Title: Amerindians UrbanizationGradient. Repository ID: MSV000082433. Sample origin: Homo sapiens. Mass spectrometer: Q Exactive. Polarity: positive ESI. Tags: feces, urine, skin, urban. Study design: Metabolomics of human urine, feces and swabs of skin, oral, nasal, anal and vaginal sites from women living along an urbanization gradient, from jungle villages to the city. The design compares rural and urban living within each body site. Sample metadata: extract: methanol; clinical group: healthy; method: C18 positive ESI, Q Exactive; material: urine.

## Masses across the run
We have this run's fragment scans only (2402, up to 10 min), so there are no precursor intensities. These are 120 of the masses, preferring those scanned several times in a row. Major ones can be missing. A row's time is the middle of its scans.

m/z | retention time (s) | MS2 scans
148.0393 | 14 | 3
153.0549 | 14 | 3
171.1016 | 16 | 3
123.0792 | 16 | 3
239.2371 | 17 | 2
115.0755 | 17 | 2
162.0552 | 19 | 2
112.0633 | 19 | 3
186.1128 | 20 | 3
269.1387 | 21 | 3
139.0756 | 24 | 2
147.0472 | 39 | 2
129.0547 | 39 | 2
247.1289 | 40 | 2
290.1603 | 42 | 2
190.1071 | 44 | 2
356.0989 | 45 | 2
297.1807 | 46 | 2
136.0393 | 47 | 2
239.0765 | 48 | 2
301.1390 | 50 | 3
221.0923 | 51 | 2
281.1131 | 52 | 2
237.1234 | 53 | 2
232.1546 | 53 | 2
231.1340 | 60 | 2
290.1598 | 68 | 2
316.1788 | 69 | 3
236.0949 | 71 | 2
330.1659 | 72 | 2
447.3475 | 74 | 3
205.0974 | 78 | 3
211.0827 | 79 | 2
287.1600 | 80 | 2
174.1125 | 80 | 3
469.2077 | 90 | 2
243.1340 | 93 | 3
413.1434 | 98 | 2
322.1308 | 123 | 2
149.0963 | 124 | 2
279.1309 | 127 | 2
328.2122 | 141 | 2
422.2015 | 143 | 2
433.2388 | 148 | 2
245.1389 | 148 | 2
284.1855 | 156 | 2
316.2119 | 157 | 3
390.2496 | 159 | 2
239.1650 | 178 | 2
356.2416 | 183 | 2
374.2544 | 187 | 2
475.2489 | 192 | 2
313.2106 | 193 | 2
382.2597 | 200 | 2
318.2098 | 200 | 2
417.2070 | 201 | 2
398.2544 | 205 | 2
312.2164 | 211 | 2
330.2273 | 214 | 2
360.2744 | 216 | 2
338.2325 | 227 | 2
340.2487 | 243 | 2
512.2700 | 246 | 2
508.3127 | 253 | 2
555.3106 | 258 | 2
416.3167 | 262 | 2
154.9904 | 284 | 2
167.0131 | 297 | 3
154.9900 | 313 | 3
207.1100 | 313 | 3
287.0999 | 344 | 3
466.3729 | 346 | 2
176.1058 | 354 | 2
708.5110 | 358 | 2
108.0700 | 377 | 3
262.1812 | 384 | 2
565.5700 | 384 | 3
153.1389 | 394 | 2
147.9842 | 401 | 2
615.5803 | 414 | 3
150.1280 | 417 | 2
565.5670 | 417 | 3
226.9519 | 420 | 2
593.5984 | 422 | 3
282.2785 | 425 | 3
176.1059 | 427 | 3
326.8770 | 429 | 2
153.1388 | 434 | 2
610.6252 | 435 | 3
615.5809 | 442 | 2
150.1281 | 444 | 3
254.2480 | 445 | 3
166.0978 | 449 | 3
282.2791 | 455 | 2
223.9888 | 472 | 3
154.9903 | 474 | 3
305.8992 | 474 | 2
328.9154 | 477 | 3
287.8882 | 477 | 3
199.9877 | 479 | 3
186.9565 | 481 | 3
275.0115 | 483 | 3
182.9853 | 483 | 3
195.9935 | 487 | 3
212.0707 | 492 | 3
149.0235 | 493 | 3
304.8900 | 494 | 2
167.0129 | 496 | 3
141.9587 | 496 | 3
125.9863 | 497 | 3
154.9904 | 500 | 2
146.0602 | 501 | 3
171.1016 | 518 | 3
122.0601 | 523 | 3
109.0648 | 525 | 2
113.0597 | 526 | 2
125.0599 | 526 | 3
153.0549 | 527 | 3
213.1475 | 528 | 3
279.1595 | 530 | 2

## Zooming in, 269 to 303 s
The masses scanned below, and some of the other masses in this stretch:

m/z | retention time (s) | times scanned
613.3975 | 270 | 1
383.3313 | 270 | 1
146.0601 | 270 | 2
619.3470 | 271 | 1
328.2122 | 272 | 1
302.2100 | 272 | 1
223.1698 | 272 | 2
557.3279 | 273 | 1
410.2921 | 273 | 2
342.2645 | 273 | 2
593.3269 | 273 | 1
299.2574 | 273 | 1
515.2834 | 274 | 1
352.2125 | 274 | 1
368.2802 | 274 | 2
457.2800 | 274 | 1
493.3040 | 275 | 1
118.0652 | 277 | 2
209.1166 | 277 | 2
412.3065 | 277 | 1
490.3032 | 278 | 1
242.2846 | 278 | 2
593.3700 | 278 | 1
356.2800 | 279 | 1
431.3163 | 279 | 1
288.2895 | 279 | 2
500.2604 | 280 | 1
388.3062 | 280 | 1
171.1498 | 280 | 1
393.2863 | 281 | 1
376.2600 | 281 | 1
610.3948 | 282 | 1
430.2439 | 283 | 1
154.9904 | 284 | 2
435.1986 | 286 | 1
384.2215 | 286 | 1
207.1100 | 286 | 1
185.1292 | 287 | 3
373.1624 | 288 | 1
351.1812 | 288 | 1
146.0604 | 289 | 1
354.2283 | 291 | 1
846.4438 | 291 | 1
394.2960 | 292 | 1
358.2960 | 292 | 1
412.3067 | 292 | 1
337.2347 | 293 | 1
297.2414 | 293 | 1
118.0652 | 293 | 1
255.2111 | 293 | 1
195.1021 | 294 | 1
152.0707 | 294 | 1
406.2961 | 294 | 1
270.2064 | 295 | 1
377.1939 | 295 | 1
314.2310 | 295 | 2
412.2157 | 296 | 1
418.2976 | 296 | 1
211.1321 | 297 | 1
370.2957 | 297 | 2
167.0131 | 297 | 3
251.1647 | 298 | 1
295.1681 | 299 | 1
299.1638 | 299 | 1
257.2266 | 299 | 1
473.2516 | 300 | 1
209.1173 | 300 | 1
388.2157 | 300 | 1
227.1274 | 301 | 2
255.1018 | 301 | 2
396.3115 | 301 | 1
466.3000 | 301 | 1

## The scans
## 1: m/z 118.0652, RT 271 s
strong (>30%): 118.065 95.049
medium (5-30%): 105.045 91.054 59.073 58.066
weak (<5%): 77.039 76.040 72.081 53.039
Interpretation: Composition C8H8N+; not identified further.

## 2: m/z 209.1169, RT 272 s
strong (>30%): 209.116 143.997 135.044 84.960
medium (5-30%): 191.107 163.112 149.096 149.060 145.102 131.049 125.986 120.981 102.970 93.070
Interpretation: Tentative composition C12H17O3+. This scan alone may not settle the call.

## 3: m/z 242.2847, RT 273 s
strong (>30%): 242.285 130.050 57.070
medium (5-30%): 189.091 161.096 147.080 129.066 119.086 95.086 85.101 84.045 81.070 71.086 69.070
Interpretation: Composition C16H36N+; not identified further.

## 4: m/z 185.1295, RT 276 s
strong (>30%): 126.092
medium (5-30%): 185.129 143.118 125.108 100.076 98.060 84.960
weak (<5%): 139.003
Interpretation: Ion C9H17N2O2+, likely [M+H]+ of C9H16N2O2; structure open. (p = 0.87).
Peaks: 98.060 C5H8NO+ (C4H9NO lost); 100.076 C5H10NO+ (C4H7NO lost); 125.108 C7H13N2+ (C2H4O2 lost); 126.092 C7H12NO+ (C2H5NO lost); 143.118 C7H15N2O+ (C2H2O lost); 185.129 C9H17N2O2+ (precursor)
Candidates for C9H16N2O2 [M+H]+, with the chance of each: N-[3-(2-oxopyrrolidin-1-yl)propyl]acetamide, CC(=O)NCCCN1CCCC1=O (43%); not listed (57%)

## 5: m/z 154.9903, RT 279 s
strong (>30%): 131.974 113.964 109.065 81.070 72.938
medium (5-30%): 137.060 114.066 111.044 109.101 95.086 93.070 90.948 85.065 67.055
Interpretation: Likely iron adduct ion: FeC4H7N2O+. (p = 0.93)

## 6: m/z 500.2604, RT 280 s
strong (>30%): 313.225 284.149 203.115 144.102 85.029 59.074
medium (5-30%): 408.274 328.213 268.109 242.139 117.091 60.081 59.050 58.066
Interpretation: Small ions: 144.102 C7H14NO2+, 117.091 C6H13O2+, 85.029 C4H5O2+, 60.081 C3H10N+, 59.050 C3H7O+, 58.066 C3H8N+. Commonly read as 85.029 (the acylcarnitine marker), though other structures fit.

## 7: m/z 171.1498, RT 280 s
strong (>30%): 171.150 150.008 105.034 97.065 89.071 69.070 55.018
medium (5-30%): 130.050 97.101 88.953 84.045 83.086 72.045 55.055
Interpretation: Ion C9H19N2O+, likely [M+H]+ of C9H18N2O; structure open. This scan alone may not settle the call. (p = 0.81).
Peaks: 55.018 C3H3O+ (C6H16N2 lost); 55.055 C4H7+ (C5H12N2O lost); 69.070 C5H9+ (C4H10N2O lost); 72.045 C3H6NO+ (C6H13N lost); 83.086 C6H11+ (C3H8N2O lost); 84.045 C4H6NO+ (C5H13N lost); 89.071 C3H9N2O+ (C6H10 lost); 97.065 C6H9O+ (C3H10N2 lost); 97.101 C7H13+ (C2H6N2O lost); 171.150 C9H19N2O+ (precursor)

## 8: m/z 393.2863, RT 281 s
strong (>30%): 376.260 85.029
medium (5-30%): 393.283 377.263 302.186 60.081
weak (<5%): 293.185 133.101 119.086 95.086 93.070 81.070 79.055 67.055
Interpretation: [M+NH4]+ of C21H33N3O3; best candidate, uncertain: CC(C)(C)C(=O)Nc1cc(NC(=O)C(C)(C)C)cc(NC(=O)C(C)(C)C)c1. (p = 0.54).
Peaks: 60.081 C3H10N+; 67.055 C5H7+; 81.070 C6H9+; 85.029 C4H5O2+; 93.070 C7H9+; 376.260 C21H34N3O3+ (NH3 lost); 393.283 C21H37N4O3+ (precursor)
Candidates for C21H33N3O3 [M+NH4]+, with the chance of each: CC(C)(C)C(=O)Nc1cc(NC(=O)C(C)(C)C)cc(NC(=O)C(C)(C)C)c1 (54%); not listed (46%)

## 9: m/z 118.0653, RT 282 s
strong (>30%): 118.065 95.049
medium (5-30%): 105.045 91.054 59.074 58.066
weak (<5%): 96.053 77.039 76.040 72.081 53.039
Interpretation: Composition C8H8N+; not identified further.

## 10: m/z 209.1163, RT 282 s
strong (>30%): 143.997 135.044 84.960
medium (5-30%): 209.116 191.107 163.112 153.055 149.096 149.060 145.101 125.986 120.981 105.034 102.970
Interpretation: Tentative composition C12H17O3+. This scan alone may not settle the call. Some main peaks are unassigned, so the spectrum may be mixed.

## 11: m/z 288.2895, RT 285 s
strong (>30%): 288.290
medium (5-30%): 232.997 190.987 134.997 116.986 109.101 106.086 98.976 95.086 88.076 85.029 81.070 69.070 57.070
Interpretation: Tentative composition C17H38NO2+. (p = 0.70).
Peaks: 57.070 C4H9+; 69.070 C5H9+; 81.070 C6H9+; 88.076 C4H10NO+; 95.086 C7H11+; 106.086 C4H12NO2+ (C13H26 lost); 109.101 C8H13+; 288.290 C17H38NO2+ (precursor)

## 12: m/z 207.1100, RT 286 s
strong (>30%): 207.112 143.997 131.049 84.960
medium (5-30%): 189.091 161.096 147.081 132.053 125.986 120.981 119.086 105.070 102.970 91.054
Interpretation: Tentative composition C9H16N2NaO2+. This ion alone may not settle the call. Some main peaks are unassigned, so the spectrum may be mixed.

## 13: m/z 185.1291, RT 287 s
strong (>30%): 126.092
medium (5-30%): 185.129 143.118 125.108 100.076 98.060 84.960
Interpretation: Ion C9H17N2O2+, likely [M+H]+ of C9H16N2O2; structure open. (p = 0.88).
Peaks: 98.060 C5H8NO+ (C4H9NO lost); 100.076 C5H10NO+ (C4H7NO lost); 125.108 C7H13N2+ (C2H4O2 lost); 126.092 C7H12NO+ (C2H5NO lost); 143.118 C7H15N2O+ (C2H2O lost); 185.129 C9H17N2O2+ (precursor)
Candidates for C9H16N2O2 [M+H]+, with the chance of each: N-[3-(2-oxopyrrolidin-1-yl)propyl]acetamide, CC(=O)NCCCN1CCCC1=O (43%); not listed (57%)

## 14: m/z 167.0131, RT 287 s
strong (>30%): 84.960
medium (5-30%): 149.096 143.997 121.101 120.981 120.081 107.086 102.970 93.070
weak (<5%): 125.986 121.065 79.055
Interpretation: Reads as inorganic or metal-containing ion. (p = 0.80)

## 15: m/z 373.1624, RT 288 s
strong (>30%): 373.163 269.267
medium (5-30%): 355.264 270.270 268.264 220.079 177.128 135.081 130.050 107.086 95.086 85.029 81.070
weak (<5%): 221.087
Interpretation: Tentative composition C19H26NaO6+. This spectrum alone may not be enough to confirm it.

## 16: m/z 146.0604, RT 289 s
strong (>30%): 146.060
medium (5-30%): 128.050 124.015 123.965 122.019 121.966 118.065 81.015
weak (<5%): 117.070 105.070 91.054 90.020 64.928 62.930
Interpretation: Tentative composition C9H8NO+.

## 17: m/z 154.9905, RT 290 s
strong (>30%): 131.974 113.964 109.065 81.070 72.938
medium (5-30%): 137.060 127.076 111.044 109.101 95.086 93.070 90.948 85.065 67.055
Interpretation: Likely iron adduct ion: FeC4H7N2O+. (p = 0.93)

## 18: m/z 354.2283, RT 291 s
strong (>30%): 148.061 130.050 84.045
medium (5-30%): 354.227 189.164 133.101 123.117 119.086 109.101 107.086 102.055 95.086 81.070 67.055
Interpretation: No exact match. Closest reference: 3-hydroxylauroyl glutamic acid, CCCCCCCCCC(O)CC(=O)NC(CCC(=O)O)C(=O)O ([M+H-H2O]+ 328.2118), shifted by +26.0157 (+C2H2). Ion formula C19H32NO5+. Likely change: C2H2 more (two carbons and a double bond). The formula is firmer than the structure.
Peaks: 67.055 C5H7+; 81.070 C6H9+; 84.045 C4H6NO+; 95.086 C7H11+; 102.055 C4H8NO2+; 107.086 C8H11+; 109.101 C8H13+; 119.086 C9H11+; 123.117 C9H15+; 130.050 C5H8NO3+; 133.101 C10H13+; 148.061 C5H10NO4+; 189.164 C14H21+ (C5H11NO5 lost); 354.227 C19H32NO5+ (precursor)

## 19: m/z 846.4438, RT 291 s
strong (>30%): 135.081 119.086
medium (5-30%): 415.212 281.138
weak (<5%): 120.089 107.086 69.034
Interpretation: Small ions: 135.081 C9H11O+, 119.086 C9H11+.

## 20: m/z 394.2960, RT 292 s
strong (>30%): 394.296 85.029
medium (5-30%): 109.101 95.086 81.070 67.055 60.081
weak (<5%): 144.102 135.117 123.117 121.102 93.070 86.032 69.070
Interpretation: acylcarnitine; CAR 16:3; C23H39NO4; [M+H]+.
Peaks: 60.081 C3H10N+; 67.055 C5H7+; 81.070 C6H9+; 85.029 C4H5O2+; 93.070 C7H9+; 95.086 C7H11+; 109.101 C8H13+; 121.102 C9H13+; 123.117 C9H15+; 144.102 C7H14NO2+; 394.296 C23H40NO4+ (precursor)

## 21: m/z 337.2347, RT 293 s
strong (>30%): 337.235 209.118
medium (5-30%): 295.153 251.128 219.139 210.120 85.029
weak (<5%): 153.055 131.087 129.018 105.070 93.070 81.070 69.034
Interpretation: Tentative composition C18H34NaO4+. This scan alone may not settle the call.

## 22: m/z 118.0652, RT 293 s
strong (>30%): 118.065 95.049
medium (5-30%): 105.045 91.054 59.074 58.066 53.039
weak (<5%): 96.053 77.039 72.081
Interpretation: Composition C8H8N+; not identified further.

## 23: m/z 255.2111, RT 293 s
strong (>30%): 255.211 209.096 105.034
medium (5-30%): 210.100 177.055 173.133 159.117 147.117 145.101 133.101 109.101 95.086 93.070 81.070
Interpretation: Tentative composition C19H27+. Some main peaks are unassigned, so the spectrum may be mixed.

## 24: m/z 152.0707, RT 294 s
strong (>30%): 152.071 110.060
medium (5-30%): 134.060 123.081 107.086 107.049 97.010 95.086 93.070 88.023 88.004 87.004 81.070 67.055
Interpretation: Ion C8H10NO2+, likely [M+H]+ of C8H9NO2; structure open. (p = 0.81).
Peaks: 67.055 C5H7+ (C3H3NO2 lost); 81.070 C6H9+ (C2HNO2 lost); 93.070 C7H9+ (CHNO2 lost); 107.049 C7H7O+ (CH3NO lost); 110.060 C6H8NO+ (C2H2O lost); 134.060 C8H8NO+ (H2O lost); 152.071 C8H10NO2+ (precursor)
Candidates for C8H9NO2 [M+H]+, with the chance of each: Acetaminophen, CC(=O)Nc1ccc(O)cc1 (13%); not listed (87%)

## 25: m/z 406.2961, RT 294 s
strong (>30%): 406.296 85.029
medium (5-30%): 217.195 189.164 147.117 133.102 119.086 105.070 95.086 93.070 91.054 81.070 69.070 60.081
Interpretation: CAR 17:4, C24H39NO4, [M+H]+; acylcarnitine by its class-specific fragments.
Peaks: 60.081 C3H10N+; 69.070 C5H9+; 81.070 C6H9+; 85.029 C4H5O2+; 91.054 C7H7+; 93.070 C7H9+; 95.086 C7H11+; 105.070 C8H9+; 119.086 C9H11+; 133.102 C10H13+; 147.117 C11H15+; 189.164 C14H21+; 217.195 C16H25+ (C8H15NO4 lost); 406.296 C24H40NO4+ (precursor)

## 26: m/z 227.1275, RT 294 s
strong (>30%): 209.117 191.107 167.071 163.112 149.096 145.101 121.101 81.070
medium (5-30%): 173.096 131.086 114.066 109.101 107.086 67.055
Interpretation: Tentative composition C12H19O4+. This scan alone may not settle the call. (p = 0.90).
Peaks: 67.055 C5H7+ (C7H12O4 lost); 81.070 C6H9+ (C6H10O4 lost); 107.086 C8H11+ (C4H8O4 lost); 109.101 C8H13+ (C4H6O4 lost); 121.101 C9H13+ (C3H6O4 lost); 131.086 C10H11+; 145.101 C11H13+; 149.096 C10H13O+ (C2H6O3 lost); 163.112 C11H15O+ (CH2O2 + H2O lost); 167.071 C9H11O3+ (C3H8O lost); 173.096 C12H13O+ (3 H2O lost); 191.107 C12H15O2+ (2 H2O lost); 209.117 C12H17O3+ (H2O lost)

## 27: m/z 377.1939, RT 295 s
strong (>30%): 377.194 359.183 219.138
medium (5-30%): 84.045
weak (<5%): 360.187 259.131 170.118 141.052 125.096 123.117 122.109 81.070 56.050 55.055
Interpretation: Tentative composition C19H30NaO6+. This ion alone may not settle the call. (p = 0.84).
Peaks: 123.117 C9H15+; 125.096 C8H13O+; 141.052 C5H10NaO3+; 219.138 C14H19O2+ (C5H11NaO4 lost); 259.131 C14H20NaO3+ (C5H10O3 lost); 359.183 C19H28NaO5+ (H2O lost); 377.194 C19H30NaO6+ (precursor)

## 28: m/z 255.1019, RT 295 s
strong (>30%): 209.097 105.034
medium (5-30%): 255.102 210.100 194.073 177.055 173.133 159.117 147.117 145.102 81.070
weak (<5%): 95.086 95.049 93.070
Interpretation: [M+H]+ of C16H14O3, probably Ketoprofen, CC(C(=O)O)c1cccc(C(=O)c2ccccc2)c1. (p = 0.72). Class: Benzene and substituted derivatives.
Peaks: 81.070 C6H9+ (C10H6O3 lost); 105.034 C7H5O+ benzoyl; 177.055 C10H9O3+ (*C(=O)c1cccc(C(C)C(=O)O)c1); 209.097 C15H13O+ (CH2O2 lost); 255.102 C16H15O3+ (precursor)
Candidates for C16H14O3 [M+H]+, with the chance of each: Ketoprofen, CC(C(=O)O)c1cccc(C(=O)c2ccccc2)c1 (72%); not listed (28%)

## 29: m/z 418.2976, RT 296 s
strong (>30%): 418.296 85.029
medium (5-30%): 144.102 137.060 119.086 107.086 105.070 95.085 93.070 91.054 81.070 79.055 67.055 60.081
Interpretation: A weak lead: CAR 18:5, C25H39NO4, [M+H]+. (p = 0.67).
Peaks: 60.081 C3H10N+; 67.055 C5H7+; 79.055 C6H7+; 81.070 C6H9+; 85.029 C4H5O2+; 91.054 C7H7+; 93.070 C7H9+; 95.085 C7H11+; 105.070 C8H9+; 107.086 C8H11+; 119.086 C9H11+; 137.060 C8H9O2+; 144.102 C7H14NO2+; 418.296 C25H40NO4+ (precursor)

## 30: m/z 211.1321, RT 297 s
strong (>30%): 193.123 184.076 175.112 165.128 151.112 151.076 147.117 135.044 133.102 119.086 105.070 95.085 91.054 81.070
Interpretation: Precursor loses H2O to 193.123, 2 H2O to 175.112, C2H4O2 to 151.112, CH2O2 + H2O to 147.117. Small ions: 165.128 C11H17O+, 151.112 C10H15O+, 147.117 C11H15+, 133.102 C10H13+, 119.086 C9H11+, 105.070 C8H9+, 95.085 C7H11+, 91.054 C7H7+, 81.070 C6H9+. Commonly read as 91.054 (benzyl or tropylium), though other structures fit.

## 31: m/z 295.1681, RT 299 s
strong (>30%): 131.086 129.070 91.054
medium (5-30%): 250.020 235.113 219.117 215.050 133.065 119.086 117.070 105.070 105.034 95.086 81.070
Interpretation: Tentative composition C20H23O2+. (p = 0.74).
Peaks: 81.070 C6H9+; 91.054 C7H7+; 95.086 C7H11+; 105.034 C7H5O+ (C13H18O lost); 105.070 C8H9+ (C12H14O2 lost); 117.070 C9H9+ (C11H14O2 lost); 119.086 C9H11+ (C11H12O2 lost); 129.070 C10H9+ (C10H14O2 lost); 131.086 C10H11+ (C10H12O2 lost); 133.065 C9H9O+ (C11H14O lost); 219.117 C17H15+ (C3H8O2 lost); 235.113 C17H15O+ (C3H8O lost)

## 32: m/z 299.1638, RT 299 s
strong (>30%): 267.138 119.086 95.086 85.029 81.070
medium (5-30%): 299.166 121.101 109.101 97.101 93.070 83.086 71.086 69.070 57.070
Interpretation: Precursor loses CH4O to 267.138. Tentative formulas, best first: C19H23O3+ 0.83. If C19H23O3+: assigned ions: 267.138 C18H19O2+, 121.101 C9H13+, 119.086 C9H11+, 109.101 C8H13+, 97.101 C7H13+, 95.086 C7H11+, 93.070 C7H9+, 85.029 C4H5O2+, 83.086 C6H11+, 81.070 C6H9+, 71.086 C5H11+, 69.070 C5H9+, 57.070 C4H9+.

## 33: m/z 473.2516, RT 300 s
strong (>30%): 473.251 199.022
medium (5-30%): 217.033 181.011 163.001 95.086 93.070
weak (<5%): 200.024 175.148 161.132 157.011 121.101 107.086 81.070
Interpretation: Ion C25H38NaO7+, likely [M+Na]+ of C25H38O7; structure open. (p = 0.72).
Peaks: 81.070 C6H9+; 93.070 C7H9+; 95.086 C7H11+; 107.086 C8H11+; 121.101 C9H13+; 161.132 C12H17+; 163.001 C6H4NaO4+; 181.011 C6H6NaO5+; 199.022 C6H8NaO6+; 217.033 C6H10NaO7+; 473.251 C25H38NaO7+ (precursor)
Candidates for C25H38O7 [M+Na]+, with the chance of each: CC12C=CCC1C1CCC3CC(OC4OC(C(=O)O)C(O)C(O)C4O)CCC3(C)C1CC2 (50%); not listed (50%)

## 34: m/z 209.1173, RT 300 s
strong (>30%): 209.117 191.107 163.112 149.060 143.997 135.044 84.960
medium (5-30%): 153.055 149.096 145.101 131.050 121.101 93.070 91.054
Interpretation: Composition C12H17O3+; not identified further. This scan alone may not settle the call. (p = 0.90).
Peaks: 91.054 C7H7+ (C5H10O3 lost); 93.070 C7H9+ (C5H8O3 lost); 121.101 C9H13+ (C3H4O3 lost); 131.050 C9H7O+; 135.044 C8H7O2+ (C4H10O lost); 145.101 C11H13+ (CH2O2 + H2O lost); 149.060 C9H9O2+ (C3H8O lost); 149.096 C10H13O+ (C2H4O2 lost); 153.055 C8H9O3+ (C4H8 lost); 163.112 C11H15O+ (CH2O2 lost); 191.107 C12H15O2+ (H2O lost); 209.117 C12H17O3+ (precursor)

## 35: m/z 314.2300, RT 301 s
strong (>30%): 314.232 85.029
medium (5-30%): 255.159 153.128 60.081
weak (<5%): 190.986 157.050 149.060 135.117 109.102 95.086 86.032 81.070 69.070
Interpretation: Small ions: 85.029 C4H5O2+, 60.081 C3H10N+. Commonly read as 85.029 (the acylcarnitine marker), though other structures fit.

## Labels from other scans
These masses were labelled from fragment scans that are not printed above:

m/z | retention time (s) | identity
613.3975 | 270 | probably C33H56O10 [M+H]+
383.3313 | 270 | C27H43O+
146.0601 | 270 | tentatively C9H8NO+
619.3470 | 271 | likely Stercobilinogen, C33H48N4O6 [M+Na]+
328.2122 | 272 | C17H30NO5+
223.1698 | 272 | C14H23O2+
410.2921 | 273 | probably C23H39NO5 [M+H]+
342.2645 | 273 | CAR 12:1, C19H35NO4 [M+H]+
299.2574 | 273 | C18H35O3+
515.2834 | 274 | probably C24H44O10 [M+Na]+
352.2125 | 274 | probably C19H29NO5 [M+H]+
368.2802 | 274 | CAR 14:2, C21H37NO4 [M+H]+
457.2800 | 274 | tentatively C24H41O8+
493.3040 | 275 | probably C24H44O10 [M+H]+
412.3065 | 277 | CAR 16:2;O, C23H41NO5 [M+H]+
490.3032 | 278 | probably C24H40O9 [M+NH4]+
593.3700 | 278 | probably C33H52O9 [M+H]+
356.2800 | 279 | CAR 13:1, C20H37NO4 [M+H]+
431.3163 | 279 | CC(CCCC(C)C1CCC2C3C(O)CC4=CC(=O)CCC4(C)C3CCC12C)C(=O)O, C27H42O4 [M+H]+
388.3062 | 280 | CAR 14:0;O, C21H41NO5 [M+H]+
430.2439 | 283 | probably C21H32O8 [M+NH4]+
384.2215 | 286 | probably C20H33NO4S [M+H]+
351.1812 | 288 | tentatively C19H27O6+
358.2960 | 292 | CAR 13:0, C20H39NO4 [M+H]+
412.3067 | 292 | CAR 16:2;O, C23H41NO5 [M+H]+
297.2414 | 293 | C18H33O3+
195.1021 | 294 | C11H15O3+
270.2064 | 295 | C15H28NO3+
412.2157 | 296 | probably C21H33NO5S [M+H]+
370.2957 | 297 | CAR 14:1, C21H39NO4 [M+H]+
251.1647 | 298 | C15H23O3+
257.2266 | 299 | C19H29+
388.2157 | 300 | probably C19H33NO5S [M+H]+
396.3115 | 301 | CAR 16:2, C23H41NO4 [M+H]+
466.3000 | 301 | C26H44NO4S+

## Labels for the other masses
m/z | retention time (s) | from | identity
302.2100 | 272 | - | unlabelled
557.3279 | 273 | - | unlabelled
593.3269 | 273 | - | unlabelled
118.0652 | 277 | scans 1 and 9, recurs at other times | probably C8H8N+ (perhaps background, or a peak's tail)
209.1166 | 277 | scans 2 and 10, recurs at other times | tentatively C12H17O3+ (perhaps background, or a peak's tail)
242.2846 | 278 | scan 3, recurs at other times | probably C16H36N+ (perhaps background, or a peak's tail)
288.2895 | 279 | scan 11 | tentatively C17H38NO2+
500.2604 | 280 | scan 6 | unlabelled
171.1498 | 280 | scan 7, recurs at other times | probably C9H18N2O [M+H]+ (perhaps background, or a peak's tail)
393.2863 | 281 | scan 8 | tentatively CC(C)(C)C(=O)Nc1cc(NC(=O)C(C)(C)C)cc(NC(=O)C(C)(C)C)c1, C21H33N3O3 [M+NH4]+, usually a lab contaminant
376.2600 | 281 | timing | probably [M+H]+ of the molecule that gives 393.2863 (C21H33N3O3), usually a lab contaminant
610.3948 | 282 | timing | probably [M+NH4]+ of the molecule that gives 593.3700 (C33H52O9)
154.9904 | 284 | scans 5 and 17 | probably an iron adduct ion
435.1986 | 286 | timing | probably [M+Na]+ of the molecule that gives 430.2439 (C21H32O8)
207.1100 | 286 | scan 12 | tentatively C9H16N2NaO2+ (the spectrum may be mixed)
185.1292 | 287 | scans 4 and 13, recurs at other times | probably C9H16N2O2 [M+H]+ (perhaps background, or a peak's tail)
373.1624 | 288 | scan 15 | tentatively C19H26NaO6+
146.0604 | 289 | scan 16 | tentatively C9H8NO+
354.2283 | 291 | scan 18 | C19H32NO5+
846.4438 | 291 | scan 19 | unlabelled
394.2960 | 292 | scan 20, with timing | CAR 16:3, C23H39NO4 [M+H]+, though it may just be [M+H-H2O]+ of the molecule that gives 412.3067 (CAR 16:2;O)
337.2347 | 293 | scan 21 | tentatively C18H34NaO4+
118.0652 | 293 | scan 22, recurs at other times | probably C8H8N+ (perhaps background, or a peak's tail)
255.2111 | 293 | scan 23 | tentatively C19H27+ (the spectrum may be mixed)
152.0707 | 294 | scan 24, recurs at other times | probably C8H9NO2 [M+H]+ (perhaps background, or a peak's tail)
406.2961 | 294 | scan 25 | CAR 17:4, C24H39NO4 [M+H]+
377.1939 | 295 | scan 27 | tentatively C19H30NaO6+
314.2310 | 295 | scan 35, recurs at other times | unlabelled (perhaps background, or a peak's tail)
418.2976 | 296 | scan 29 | tentatively CAR 18:5, C25H39NO4 [M+H]+
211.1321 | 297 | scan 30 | unlabelled
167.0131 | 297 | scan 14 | probably an inorganic or metal-containing ion
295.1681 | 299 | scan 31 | tentatively C20H23O2+
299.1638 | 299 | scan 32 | unlabelled
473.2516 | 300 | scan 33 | probably C25H38O7 [M+Na]+
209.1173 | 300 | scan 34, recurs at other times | probably C12H17O3+ (perhaps background, or a peak's tail)
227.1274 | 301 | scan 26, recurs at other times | tentatively C12H19O4+ (perhaps background, or a peak's tail)
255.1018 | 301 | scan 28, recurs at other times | likely Ketoprofen, C16H14O3 [M+H]+ (perhaps background, or a peak's tail)

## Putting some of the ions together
- At 278 s, 2 masses probably come from one molecule, C33H52O9: 593.3700 [M+H]+ and 610.3948 [M+NH4]+.
- At 281 s, 2 masses probably come from one molecule, tentatively CC(C)(C)C(=O)Nc1cc(NC(=O)C(C)(C)C)cc(NC(=O)C(C)(C)C)c1 (C21H33N3O3), usually a lab contaminant: 393.2863 [M+NH4]+ and 376.2600 [M+H]+.
- At 283 s, 2 masses probably come from one molecule, C21H32O8: 430.2439 [M+NH4]+ and 435.1986 [M+Na]+.